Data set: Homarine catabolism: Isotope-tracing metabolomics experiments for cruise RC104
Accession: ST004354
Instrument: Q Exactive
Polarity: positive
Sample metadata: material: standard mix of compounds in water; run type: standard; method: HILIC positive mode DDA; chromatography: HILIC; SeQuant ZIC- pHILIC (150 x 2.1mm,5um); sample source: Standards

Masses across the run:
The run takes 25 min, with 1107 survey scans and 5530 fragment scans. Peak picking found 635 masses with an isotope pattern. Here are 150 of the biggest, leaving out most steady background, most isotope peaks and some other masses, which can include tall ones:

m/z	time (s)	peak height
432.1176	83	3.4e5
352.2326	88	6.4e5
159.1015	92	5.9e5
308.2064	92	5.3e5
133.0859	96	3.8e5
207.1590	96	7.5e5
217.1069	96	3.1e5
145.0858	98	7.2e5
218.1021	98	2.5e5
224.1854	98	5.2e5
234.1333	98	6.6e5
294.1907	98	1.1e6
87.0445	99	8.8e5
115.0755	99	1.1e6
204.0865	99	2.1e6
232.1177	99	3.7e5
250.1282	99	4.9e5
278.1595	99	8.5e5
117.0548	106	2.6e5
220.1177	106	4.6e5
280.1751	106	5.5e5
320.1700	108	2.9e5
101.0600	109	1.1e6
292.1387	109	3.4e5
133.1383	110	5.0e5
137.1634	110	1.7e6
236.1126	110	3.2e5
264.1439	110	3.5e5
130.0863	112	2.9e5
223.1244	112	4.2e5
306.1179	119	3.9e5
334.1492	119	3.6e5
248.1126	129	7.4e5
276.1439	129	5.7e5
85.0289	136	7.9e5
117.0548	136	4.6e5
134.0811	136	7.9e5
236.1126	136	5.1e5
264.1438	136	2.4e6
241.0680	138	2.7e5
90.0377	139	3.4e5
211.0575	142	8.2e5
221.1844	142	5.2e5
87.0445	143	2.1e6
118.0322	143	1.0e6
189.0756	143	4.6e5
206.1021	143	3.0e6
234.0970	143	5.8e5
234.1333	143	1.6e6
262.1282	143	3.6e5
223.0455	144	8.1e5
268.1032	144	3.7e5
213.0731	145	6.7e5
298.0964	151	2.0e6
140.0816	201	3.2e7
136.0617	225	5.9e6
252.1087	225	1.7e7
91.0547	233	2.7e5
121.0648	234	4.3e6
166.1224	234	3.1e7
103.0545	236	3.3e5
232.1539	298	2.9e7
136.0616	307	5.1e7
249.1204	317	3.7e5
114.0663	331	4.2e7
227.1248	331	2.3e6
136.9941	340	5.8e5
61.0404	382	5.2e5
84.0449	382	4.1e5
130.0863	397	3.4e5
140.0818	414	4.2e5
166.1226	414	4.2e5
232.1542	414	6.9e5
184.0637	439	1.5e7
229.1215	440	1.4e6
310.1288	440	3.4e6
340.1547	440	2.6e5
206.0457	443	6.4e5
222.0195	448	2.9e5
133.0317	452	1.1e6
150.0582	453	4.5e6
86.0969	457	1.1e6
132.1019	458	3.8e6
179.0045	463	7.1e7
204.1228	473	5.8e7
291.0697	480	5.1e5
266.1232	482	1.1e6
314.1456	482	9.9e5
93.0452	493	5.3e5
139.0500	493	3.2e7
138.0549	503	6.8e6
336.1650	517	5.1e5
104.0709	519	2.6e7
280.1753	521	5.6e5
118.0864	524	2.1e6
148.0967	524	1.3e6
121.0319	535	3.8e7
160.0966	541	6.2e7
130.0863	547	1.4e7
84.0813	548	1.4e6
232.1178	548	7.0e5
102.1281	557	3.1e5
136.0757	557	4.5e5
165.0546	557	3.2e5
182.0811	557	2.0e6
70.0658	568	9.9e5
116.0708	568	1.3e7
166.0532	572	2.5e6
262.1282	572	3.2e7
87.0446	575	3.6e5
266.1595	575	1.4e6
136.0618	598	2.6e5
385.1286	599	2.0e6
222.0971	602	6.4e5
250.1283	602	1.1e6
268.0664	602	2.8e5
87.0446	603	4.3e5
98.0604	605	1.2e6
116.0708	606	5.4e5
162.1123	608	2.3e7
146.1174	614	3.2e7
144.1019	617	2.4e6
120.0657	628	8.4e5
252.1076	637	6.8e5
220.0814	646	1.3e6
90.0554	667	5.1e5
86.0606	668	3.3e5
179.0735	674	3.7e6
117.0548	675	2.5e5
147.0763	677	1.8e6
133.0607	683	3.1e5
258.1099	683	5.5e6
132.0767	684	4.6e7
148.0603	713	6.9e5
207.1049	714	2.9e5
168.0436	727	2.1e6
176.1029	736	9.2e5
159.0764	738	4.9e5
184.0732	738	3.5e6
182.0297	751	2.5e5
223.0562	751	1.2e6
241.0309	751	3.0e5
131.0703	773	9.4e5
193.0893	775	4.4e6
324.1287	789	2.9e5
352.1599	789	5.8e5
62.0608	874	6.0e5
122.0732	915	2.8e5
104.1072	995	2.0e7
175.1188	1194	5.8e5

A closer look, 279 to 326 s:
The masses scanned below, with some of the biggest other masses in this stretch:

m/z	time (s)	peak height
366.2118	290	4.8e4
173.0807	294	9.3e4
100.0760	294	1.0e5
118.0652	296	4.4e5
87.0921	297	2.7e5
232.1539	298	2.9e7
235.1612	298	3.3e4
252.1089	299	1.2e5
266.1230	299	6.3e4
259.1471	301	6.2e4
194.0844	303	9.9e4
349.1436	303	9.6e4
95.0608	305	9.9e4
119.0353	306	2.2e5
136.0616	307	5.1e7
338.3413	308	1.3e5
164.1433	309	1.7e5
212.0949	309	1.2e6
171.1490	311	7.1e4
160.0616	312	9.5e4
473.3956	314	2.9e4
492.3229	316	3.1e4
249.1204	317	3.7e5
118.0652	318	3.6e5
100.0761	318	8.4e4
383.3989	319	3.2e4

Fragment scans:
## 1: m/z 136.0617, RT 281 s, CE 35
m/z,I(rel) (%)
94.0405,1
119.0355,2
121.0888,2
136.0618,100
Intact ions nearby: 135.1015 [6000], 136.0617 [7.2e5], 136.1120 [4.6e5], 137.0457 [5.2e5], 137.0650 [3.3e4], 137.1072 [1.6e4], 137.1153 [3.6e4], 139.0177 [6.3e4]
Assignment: Ion formula C5H6N5+; adduct and structure open. (p = 1.00).
Peak assignments:
  m/z 136.0618 precursor
  m/z 119.0355 C5H3N4+ (NH3 lost)
  m/z 94.0405 C4H4N3+ (CH2N2 lost)

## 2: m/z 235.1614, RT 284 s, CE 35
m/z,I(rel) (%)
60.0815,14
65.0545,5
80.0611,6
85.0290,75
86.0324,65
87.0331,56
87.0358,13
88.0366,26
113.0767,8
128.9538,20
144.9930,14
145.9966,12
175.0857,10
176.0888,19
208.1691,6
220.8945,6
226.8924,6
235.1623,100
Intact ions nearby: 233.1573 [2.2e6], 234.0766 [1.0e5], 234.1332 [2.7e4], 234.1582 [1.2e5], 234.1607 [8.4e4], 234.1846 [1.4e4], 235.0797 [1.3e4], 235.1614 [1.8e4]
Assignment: Losses from the precursor: C3H9N to 176.0888.

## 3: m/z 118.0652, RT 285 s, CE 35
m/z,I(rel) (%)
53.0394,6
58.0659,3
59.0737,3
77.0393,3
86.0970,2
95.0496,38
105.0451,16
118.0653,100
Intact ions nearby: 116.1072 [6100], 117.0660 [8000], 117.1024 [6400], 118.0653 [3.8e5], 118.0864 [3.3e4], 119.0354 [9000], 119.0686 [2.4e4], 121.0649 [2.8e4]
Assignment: Best ion formula, uncertain: C8H8N+.

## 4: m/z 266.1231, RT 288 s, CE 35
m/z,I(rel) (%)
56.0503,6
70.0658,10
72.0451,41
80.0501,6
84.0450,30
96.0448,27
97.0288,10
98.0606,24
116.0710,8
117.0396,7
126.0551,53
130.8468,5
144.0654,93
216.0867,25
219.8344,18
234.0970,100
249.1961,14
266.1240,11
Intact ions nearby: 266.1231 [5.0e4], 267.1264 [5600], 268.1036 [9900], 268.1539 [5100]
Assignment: Ion C10H20NO7+, likely [M+H]+ of C10H19NO7; structure open. (p = 0.99). Class: Organooxygen compounds.
Peak assignments:
  m/z 266.1240 precursor
  m/z 234.0970 C9H16NO6+ (CH4O lost)
  m/z 216.0867 C9H14NO5+
  m/z 144.0654 C6H10NO3+ (C4H10O4 lost)
  m/z 126.0551 C6H8NO2+
  m/z 116.0710 C5H10NO2+ (C5H10O5 lost)
  m/z 98.0606 C5H8NO+ (C5H12O6 lost)
  m/z 97.0288 C5H5O2+
  m/z 96.0448 C5H6NO+
  m/z 84.0450 C4H6NO+ (C6H14O6 lost)
  m/z 80.0501 C5H6N+
  m/z 72.0451 C3H6NO+ (C7H14O6 lost)
  m/z 70.0658 C4H8N+ (C6H12O7 lost)
  m/z 56.0503 C3H6N+
Possible structures for C10H19NO7 [M+H]+ (probability):
  COC1OC(CO)C(O)C(OC(C)C(=O)O)C1N (in silico) 17%
  none of these 83%

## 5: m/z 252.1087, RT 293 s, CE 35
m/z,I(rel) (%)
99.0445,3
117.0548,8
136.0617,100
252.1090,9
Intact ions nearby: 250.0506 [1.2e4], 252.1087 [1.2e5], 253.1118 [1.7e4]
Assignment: [M+H]+ of C10H13N5O3; best candidate, uncertain: Deoxyadenosine, Nc1ncnc2c1ncn2C1CC(O)C(CO)O1. (p = 0.56).
Peak assignments:
  m/z 252.1090 precursor
  m/z 136.0617 C5H6N5+ (C5H8O3 lost)
  m/z 117.0548 C5H9O3+ (C5H5N5 lost)
Possible structures for C10H13N5O3 [M+H]+ (probability):
  Deoxyadenosine, Nc1ncnc2c1ncn2C1CC(O)C(CO)O1 56%
  5'-deoxyadenosine, CC1OC(n2cnc3c(N)ncnc32)C(O)C1O 5%
  none of these 39%

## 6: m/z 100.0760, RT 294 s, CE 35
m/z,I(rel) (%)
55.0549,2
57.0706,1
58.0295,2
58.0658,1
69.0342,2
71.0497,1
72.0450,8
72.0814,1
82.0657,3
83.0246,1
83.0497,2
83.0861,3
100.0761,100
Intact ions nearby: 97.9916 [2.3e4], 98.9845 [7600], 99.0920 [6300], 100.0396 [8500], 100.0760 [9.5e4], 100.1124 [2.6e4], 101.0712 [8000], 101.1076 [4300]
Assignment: Ion C5H10NO+, likely [M+H]+ of C5H9NO; structure open. (p = 0.88).
Peak assignments:
  m/z 100.0761 precursor
  m/z 83.0497 C5H7O+ (NH3 lost)
  m/z 82.0657 C5H8N+ (H2O lost)
  m/z 72.0814 C4H10N+ (CO lost)
  m/z 72.0450 C3H6NO+ (C2H4 lost)
  m/z 71.0497 C4H7O+ (CH3N lost)
  m/z 69.0342 C4H5O+ (CH5N lost)
  m/z 58.0658 C3H8N+ (C2H2O lost)
  m/z 58.0295 C2H4NO+ (C3H6 lost)
  m/z 57.0706 C4H9+ (HNCO lost)
  m/z 55.0549 C4H7+ (CH3NO lost)
Possible structures for C5H9NO [M+H]+ (probability):
  Butyl isocyanate, CCCCN=C=O 17%
  4-ethylazetidin-2-one, CCC1CC(=O)N1 7%
  none of these 76%

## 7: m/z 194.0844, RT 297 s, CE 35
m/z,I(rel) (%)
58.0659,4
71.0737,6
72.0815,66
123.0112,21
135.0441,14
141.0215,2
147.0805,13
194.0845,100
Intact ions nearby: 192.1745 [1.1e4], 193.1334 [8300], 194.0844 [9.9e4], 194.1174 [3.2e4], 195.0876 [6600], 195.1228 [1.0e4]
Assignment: Best ion formula, uncertain: C7H16NO3S+. (p = 0.77).
Peak assignments:
  m/z 194.0845 precursor
  m/z 123.0112 C3H7O3S+ (C4H9N lost)
  m/z 72.0815 C4H10N+ (C3H6O3S lost)
  m/z 58.0659 C3H8N+ (C4H8O3S lost)

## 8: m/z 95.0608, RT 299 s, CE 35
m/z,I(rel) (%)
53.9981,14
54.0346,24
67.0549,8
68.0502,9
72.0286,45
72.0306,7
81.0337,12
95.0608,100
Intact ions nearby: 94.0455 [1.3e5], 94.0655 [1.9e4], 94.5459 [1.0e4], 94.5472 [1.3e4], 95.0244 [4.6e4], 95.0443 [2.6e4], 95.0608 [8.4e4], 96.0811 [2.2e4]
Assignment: Small ions: 67.0549 C5H7+. The spectrum may be mixed.

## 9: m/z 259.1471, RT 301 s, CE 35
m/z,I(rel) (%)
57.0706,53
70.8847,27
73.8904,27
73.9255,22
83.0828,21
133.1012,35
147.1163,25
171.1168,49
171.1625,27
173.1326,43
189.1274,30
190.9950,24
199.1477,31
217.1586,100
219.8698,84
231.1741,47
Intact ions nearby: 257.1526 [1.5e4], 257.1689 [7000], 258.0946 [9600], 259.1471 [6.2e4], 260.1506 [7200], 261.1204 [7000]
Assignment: Small ions: 133.1012 C10H13+.

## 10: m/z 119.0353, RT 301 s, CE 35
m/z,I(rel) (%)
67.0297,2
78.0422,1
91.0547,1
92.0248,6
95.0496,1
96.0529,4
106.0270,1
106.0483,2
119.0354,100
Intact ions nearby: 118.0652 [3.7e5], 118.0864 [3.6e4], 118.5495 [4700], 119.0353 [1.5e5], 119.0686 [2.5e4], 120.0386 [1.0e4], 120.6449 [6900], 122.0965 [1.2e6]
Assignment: Ion formula C5H3N4+; adduct and structure open. This ion alone may not settle the call.

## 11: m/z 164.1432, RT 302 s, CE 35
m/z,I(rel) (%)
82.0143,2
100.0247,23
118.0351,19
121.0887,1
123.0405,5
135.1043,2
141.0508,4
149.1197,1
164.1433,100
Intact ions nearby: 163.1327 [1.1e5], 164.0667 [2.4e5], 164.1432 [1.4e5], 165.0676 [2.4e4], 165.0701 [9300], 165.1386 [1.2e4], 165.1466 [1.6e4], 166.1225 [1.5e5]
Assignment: Best ion formula, uncertain: C11H18N+. The call may need more than this one scan. The spectrum may be mixed.

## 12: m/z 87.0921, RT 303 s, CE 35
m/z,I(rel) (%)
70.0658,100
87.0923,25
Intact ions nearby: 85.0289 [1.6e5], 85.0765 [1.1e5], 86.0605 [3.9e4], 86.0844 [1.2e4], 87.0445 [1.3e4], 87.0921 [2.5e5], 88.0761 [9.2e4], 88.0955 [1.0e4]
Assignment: Ion C4H11N2+, likely [M+H]+ of C4H10N2; structure open. (p = 0.85).
Peak assignments:
  m/z 87.0923 precursor
  m/z 70.0658 C4H8N+ (NH3 lost)
Possible structures for C4H10N2 [M+H]+ (probability):
  2-methylprop-1-ene-1,1-diamine, CC(C)=C(N)N 11%
  1-imino-2-methylpropan-2-amine, CC(C)(N)C=N 4%
  but-3-ene-1,1-diamine, C=CCC(N)N 4%
  2-(methylideneamino)propan-2-amine, C=NC(C)(C)N 4%
  pyrrolidin-3-amine, NC1CCNC1 3%
  none of these 74%

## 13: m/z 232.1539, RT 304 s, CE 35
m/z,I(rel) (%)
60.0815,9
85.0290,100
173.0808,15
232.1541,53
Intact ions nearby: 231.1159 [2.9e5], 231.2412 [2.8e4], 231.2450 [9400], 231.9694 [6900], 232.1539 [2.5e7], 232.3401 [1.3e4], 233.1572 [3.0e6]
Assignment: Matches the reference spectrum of CAR 4:0: C11H22NO4, ion [M]+. The spectrum gives chain length, not branching or attachment site. Class: acylcarnitine.
Peak assignments:
  m/z 232.1541 precursor
  m/z 173.0808 C8H13O4+ (C3H9N lost)
  m/z 85.0290 C4H5O2+ (C7H17NO2 lost)
  m/z 60.0815 C3H10N+ (C8H12O4 lost)

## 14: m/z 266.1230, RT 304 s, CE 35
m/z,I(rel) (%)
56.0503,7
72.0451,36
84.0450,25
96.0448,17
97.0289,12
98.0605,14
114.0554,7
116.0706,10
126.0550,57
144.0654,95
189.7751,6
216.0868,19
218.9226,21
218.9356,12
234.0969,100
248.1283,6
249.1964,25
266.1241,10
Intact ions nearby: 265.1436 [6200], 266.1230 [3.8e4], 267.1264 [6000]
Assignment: Ion C10H20NO7+, likely [M+H]+ of C10H19NO7; structure open. (p = 0.97). Class: Organooxygen compounds.
Peak assignments:
  m/z 266.1241 precursor
  m/z 216.0868 C9H14NO5+
  m/z 144.0654 C6H10NO3+ (C4H10O4 lost)
  m/z 126.0550 C6H8NO2+
  m/z 116.0706 C5H10NO2+ (C5H10O5 lost)
  m/z 114.0554 C5H8NO2+ (C5H12O5 lost)
  m/z 98.0605 C5H8NO+ (C5H12O6 lost)
  m/z 97.0289 C5H5O2+
  m/z 96.0448 C5H6NO+
  m/z 84.0450 C4H6NO+ (C6H14O6 lost)
  m/z 72.0451 C3H6NO+ (C7H14O6 lost)
  m/z 56.0503 C3H6N+
Possible structures for C10H19NO7 [M+H]+ (probability):
  COC1OC(CO)C(O)C(OC(C)C(=O)O)C1N (in silico) 17%
  none of these 83%

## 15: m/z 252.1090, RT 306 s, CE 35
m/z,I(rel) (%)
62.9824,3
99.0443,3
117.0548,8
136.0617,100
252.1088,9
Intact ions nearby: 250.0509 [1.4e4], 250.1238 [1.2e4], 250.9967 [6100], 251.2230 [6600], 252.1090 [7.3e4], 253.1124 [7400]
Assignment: [M+H]+ of C10H13N5O3; best candidate, uncertain: Deoxyadenosine, Nc1ncnc2c1ncn2C1CC(O)C(CO)O1. (p = 0.56).
Peak assignments:
  m/z 252.1088 precursor
  m/z 136.0617 C5H6N5+ (C5H8O3 lost)
  m/z 117.0548 C5H9O3+ (C5H5N5 lost)
Possible structures for C10H13N5O3 [M+H]+ (probability):
  Deoxyadenosine, Nc1ncnc2c1ncn2C1CC(O)C(CO)O1 56%
  5'-deoxyadenosine, CC1OC(n2cnc3c(N)ncnc32)C(O)C1O 5%
  none of these 39%

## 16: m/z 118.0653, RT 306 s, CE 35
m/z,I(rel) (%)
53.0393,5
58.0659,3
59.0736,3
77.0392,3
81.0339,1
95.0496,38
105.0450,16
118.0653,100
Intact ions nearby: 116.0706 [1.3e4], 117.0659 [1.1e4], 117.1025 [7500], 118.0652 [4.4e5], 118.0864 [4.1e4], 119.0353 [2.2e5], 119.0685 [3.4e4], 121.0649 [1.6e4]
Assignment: Best ion formula, uncertain: C8H8N+.

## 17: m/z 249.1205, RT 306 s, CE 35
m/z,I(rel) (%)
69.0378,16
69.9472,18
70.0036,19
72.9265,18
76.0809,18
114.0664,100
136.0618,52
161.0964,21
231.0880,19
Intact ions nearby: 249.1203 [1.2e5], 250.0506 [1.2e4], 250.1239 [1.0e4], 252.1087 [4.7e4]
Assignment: Small ions: 136.0618 C5H6N5+, 114.0664 C4H8N3O+. Often a marker: 136.0618 (protonated adenine); isomers are possible.

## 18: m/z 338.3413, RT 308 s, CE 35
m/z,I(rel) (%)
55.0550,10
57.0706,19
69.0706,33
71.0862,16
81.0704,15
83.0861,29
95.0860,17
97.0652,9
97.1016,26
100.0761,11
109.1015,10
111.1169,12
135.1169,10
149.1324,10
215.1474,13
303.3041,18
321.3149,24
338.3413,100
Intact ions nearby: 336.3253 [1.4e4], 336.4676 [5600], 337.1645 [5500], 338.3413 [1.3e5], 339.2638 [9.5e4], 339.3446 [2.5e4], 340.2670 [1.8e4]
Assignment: Ion C22H44NO+, likely [M+H]+ of C22H43NO; structure open. (p = 0.94). Class: Fatty Acyls.
Peak assignments:
  m/z 338.3413 precursor
  m/z 149.1324 C11H17+
  m/z 135.1169 C10H15+
  m/z 111.1169 C8H15+
  m/z 109.1015 C8H13+
  m/z 100.0761 C5H10NO+
  m/z 97.1016 C7H13+
  m/z 97.0652 C6H9O+
  m/z 95.0860 C7H11+
  m/z 83.0861 C6H11+
  m/z 81.0704 C6H9+
  m/z 71.0862 C5H11+
  m/z 69.0706 C5H9+
  m/z 57.0706 C4H9+
  m/z 55.0550 C4H7+

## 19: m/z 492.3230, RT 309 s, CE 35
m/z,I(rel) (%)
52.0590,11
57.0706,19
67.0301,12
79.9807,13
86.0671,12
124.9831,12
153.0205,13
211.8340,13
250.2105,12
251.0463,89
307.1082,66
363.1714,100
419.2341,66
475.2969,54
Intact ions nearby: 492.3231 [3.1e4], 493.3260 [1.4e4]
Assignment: Best ion formula, uncertain: C28H47NO4P+. A better scan would help confirm this.

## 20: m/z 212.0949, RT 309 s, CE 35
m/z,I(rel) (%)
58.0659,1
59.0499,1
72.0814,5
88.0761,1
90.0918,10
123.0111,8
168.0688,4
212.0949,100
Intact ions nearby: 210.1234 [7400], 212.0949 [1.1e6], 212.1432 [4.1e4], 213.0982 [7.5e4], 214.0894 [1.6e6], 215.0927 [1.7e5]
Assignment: Ion formula C7H18NO4S+; adduct and structure open. (p = 1.00). Class: Organic sulfonic acids and derivatives.
Peak assignments:
  m/z 212.0949 precursor
  m/z 168.0688 C5H14NO3S+ (C2H4O lost)
  m/z 123.0111 C3H7O3S+ (C4H11NO lost)
  m/z 90.0918 C4H12NO+ (C3H6O3S lost)
  m/z 88.0761 C4H10NO+ (C3H8O3S lost)
  m/z 72.0814 C4H10N+ (C3H8O4S lost)
  m/z 59.0499 C3H7O+ (C4H11NO3S lost)
  m/z 58.0659 C3H8N+ (C4H10O4S lost)

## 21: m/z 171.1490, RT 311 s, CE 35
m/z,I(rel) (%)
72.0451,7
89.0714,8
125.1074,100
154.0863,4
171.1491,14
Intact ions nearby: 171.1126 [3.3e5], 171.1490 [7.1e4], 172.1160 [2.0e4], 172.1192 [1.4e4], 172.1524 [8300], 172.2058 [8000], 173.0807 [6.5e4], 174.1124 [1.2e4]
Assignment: Best ion formula, uncertain: C9H19N2O+. The call may need more than this one scan. (p = 0.84) The spectrum may be mixed.
Peak assignments:
  m/z 171.1491 precursor
  m/z 125.1074 C7H13N2+ (C2H6O lost)
  m/z 89.0714 C3H9N2O+ (C6H10 lost)
  m/z 72.0451 C3H6NO+ (C6H13N lost)
Possible structures for C9H18N2O [M+H]+ (probability):
  3-Cyclohexyl-1,1-dimethylurea, CN(C)C(=O)NC1CCCCC1 11%
  none of these 89%

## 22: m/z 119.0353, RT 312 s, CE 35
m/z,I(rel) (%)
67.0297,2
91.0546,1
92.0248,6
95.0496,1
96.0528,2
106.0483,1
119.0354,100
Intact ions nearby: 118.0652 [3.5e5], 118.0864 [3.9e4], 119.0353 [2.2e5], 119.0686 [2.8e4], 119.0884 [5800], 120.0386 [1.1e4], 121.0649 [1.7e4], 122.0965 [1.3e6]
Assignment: Ion formula C5H3N4+; adduct and structure open. This ion alone may not settle the call. (p = 0.95).
Peak assignments:
  m/z 119.0354 precursor
  m/z 92.0248 C4H2N3+ (HCN lost)

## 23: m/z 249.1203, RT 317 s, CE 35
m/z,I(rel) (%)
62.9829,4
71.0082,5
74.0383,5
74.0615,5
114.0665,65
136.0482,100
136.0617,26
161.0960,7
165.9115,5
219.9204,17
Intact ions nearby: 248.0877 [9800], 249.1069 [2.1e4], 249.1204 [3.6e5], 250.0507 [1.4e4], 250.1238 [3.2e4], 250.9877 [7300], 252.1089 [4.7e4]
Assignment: Small ions: 136.0617 C5H6N5+, 114.0665 C4H8N3O+. Often a marker: 136.0617 (protonated adenine); isomers are possible.

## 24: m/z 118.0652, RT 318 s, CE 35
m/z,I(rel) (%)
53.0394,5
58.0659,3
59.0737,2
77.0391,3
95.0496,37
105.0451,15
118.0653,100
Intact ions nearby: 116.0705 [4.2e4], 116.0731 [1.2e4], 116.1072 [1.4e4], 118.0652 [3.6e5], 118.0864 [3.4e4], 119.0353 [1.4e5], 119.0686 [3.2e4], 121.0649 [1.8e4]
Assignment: Best ion formula, uncertain: C8H8N+.

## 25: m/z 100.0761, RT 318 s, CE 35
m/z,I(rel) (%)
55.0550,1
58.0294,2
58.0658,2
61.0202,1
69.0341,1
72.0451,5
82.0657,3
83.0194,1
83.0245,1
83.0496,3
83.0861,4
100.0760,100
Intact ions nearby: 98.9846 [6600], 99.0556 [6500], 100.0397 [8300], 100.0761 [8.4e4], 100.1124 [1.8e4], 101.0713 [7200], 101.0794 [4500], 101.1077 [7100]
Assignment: Ion C5H10NO+, likely [M+H]+ of C5H9NO; structure open. (p = 0.87).
Peak assignments:
  m/z 100.0760 precursor
  m/z 83.0496 C5H7O+ (NH3 lost)
  m/z 82.0657 C5H8N+ (H2O lost)
  m/z 72.0451 C3H6NO+ (C2H4 lost)
  m/z 69.0341 C4H5O+ (CH5N lost)
  m/z 58.0658 C3H8N+ (C2H2O lost)
  m/z 58.0294 C2H4NO+ (C3H6 lost)
  m/z 55.0550 C4H7+ (CH3NO lost)
Possible structures for C5H9NO [M+H]+ (probability):
  Butyl isocyanate, CCCCN=C=O 16%
  4-ethylazetidin-2-one, CCC1CC(=O)N1 7%
  none of these 77%

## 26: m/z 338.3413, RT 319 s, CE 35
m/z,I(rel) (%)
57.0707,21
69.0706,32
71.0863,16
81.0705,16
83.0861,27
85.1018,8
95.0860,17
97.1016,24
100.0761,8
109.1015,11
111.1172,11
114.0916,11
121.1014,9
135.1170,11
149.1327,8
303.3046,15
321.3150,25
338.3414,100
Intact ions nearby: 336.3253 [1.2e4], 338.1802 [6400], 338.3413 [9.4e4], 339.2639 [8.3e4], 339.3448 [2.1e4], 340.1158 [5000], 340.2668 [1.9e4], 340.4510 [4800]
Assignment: Likely the lipid FA 22:1 amide (C22H43NO, [M+H]+). (p = 0.85).
Peak assignments:
  m/z 338.3414 precursor
  m/z 149.1327 C11H17+
  m/z 135.1170 C10H15+
  m/z 121.1014 C9H13+
  m/z 114.0916 C6H12NO+
  m/z 111.1172 C8H15+
  m/z 109.1015 C8H13+
  m/z 100.0761 C5H10NO+
  m/z 97.1016 C7H13+
  m/z 95.0860 C7H11+
  m/z 85.1018 C6H13+
  m/z 83.0861 C6H11+
  m/z 81.0705 C6H9+
  m/z 71.0863 C5H11+
  m/z 69.0706 C5H9+
  m/z 57.0707 C4H9+

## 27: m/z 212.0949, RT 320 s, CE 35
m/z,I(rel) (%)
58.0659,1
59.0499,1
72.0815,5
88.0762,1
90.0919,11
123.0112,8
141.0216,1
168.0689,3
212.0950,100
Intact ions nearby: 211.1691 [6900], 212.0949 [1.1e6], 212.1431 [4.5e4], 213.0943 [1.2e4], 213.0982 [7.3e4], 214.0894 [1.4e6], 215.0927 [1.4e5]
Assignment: Ion formula C7H18NO4S+; adduct and structure open. (p = 1.00). Class: Organic sulfonic acids and derivatives.
Peak assignments:
  m/z 212.0950 precursor
  m/z 168.0689 C5H14NO3S+ (C2H4O lost)
  m/z 141.0216 C3H9O4S+ (C4H9N lost)
  m/z 123.0112 C3H7O3S+ (C4H11NO lost)
  m/z 90.0919 C4H12NO+ (C3H6O3S lost)
  m/z 88.0762 C4H10NO+ (C3H8O3S lost)
  m/z 72.0815 C4H10N+ (C3H8O4S lost)
  m/z 59.0499 C3H7O+ (C4H11NO3S lost)
  m/z 58.0659 C3H8N+ (C4H10O4S lost)

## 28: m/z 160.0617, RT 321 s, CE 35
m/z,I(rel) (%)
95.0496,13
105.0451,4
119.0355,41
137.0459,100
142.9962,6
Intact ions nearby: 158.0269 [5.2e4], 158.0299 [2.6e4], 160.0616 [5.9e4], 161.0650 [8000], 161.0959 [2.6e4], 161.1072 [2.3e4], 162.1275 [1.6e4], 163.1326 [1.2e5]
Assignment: Best ion formula, uncertain: C7H6N5+. This ion alone may not settle the call. Much of the strong signal is not assigned to this ion.

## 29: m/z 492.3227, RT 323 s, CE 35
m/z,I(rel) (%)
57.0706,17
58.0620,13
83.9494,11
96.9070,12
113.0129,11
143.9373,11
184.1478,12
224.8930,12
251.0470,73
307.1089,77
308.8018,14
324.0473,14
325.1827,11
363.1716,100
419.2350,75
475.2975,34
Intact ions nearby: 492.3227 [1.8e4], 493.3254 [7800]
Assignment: Ion C28H47NO4P+, likely [M+NH4]+ of C28H43O4P; structure open.

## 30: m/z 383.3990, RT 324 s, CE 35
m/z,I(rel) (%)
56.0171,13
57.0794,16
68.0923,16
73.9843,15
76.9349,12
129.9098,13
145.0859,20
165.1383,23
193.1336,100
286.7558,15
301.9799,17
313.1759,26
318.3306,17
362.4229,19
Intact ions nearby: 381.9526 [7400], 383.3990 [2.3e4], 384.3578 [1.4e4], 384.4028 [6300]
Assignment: Small ions: 145.0859 C7H13O3+. Candidate ion formulas, none certain: C24H51N2O+ 0.08.

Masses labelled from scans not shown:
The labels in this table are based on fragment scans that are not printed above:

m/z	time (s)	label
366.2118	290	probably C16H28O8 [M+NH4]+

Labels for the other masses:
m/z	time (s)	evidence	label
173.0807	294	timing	probably an in-source fragment of the molecule that gives 232.1539 (putatively CAR 4:0)
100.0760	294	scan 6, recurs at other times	probably C5H9NO [M+H]+ (perhaps background, or a peak's tail)
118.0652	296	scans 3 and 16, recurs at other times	tentatively C8H8N+ (perhaps background, or a peak's tail)
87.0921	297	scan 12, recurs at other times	probably C4H10N2 [M+H]+ (perhaps background, or a peak's tail)
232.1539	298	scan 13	putatively CAR 4:0, C11H22NO4 [M]+
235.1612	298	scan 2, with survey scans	probably an isotope peak of 232.1539
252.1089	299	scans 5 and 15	tentatively Deoxyadenosine, C10H13N5O3 [M+H]+
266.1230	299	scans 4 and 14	probably C10H19NO7 [M+H]+
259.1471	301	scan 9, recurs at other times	no label (perhaps background, or a peak's tail)
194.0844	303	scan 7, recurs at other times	tentatively C7H16NO3S+ (perhaps background, or a peak's tail)
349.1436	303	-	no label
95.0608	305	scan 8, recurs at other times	no label (perhaps background, or a peak's tail)
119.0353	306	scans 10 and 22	probably C5H3N4+
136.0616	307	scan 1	C5H6N5+
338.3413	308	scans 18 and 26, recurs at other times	likely FA 22:1 amide, C22H43NO [M+H]+, usually a lab contaminant (perhaps background, or a peak's tail)
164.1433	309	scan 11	tentatively C11H18N+ (the spectrum may be mixed)
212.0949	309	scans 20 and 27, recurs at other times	C7H18NO4S+ (perhaps background, or a peak's tail)
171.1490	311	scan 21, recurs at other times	tentatively C9H19N2O+ (the spectrum may be mixed) (perhaps background, or a peak's tail)
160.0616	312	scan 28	tentatively C7H6N5+ (the spectrum may be mixed)
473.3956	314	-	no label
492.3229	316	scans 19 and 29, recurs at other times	probably C28H43O4P [M+NH4]+ (perhaps background, or a peak's tail)
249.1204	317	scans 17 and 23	no label
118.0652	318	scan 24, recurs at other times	tentatively C8H8N+ (perhaps background, or a peak's tail)
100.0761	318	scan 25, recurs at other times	probably C5H9NO [M+H]+ (perhaps background, or a peak's tail)
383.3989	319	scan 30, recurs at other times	no label (perhaps background, or a peak's tail)

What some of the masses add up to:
- At 298 s, 2 masses probably come from one molecule, putatively CAR 4:0 (C11H22NO4): 232.1539 [M]+ and 173.0807 fragment.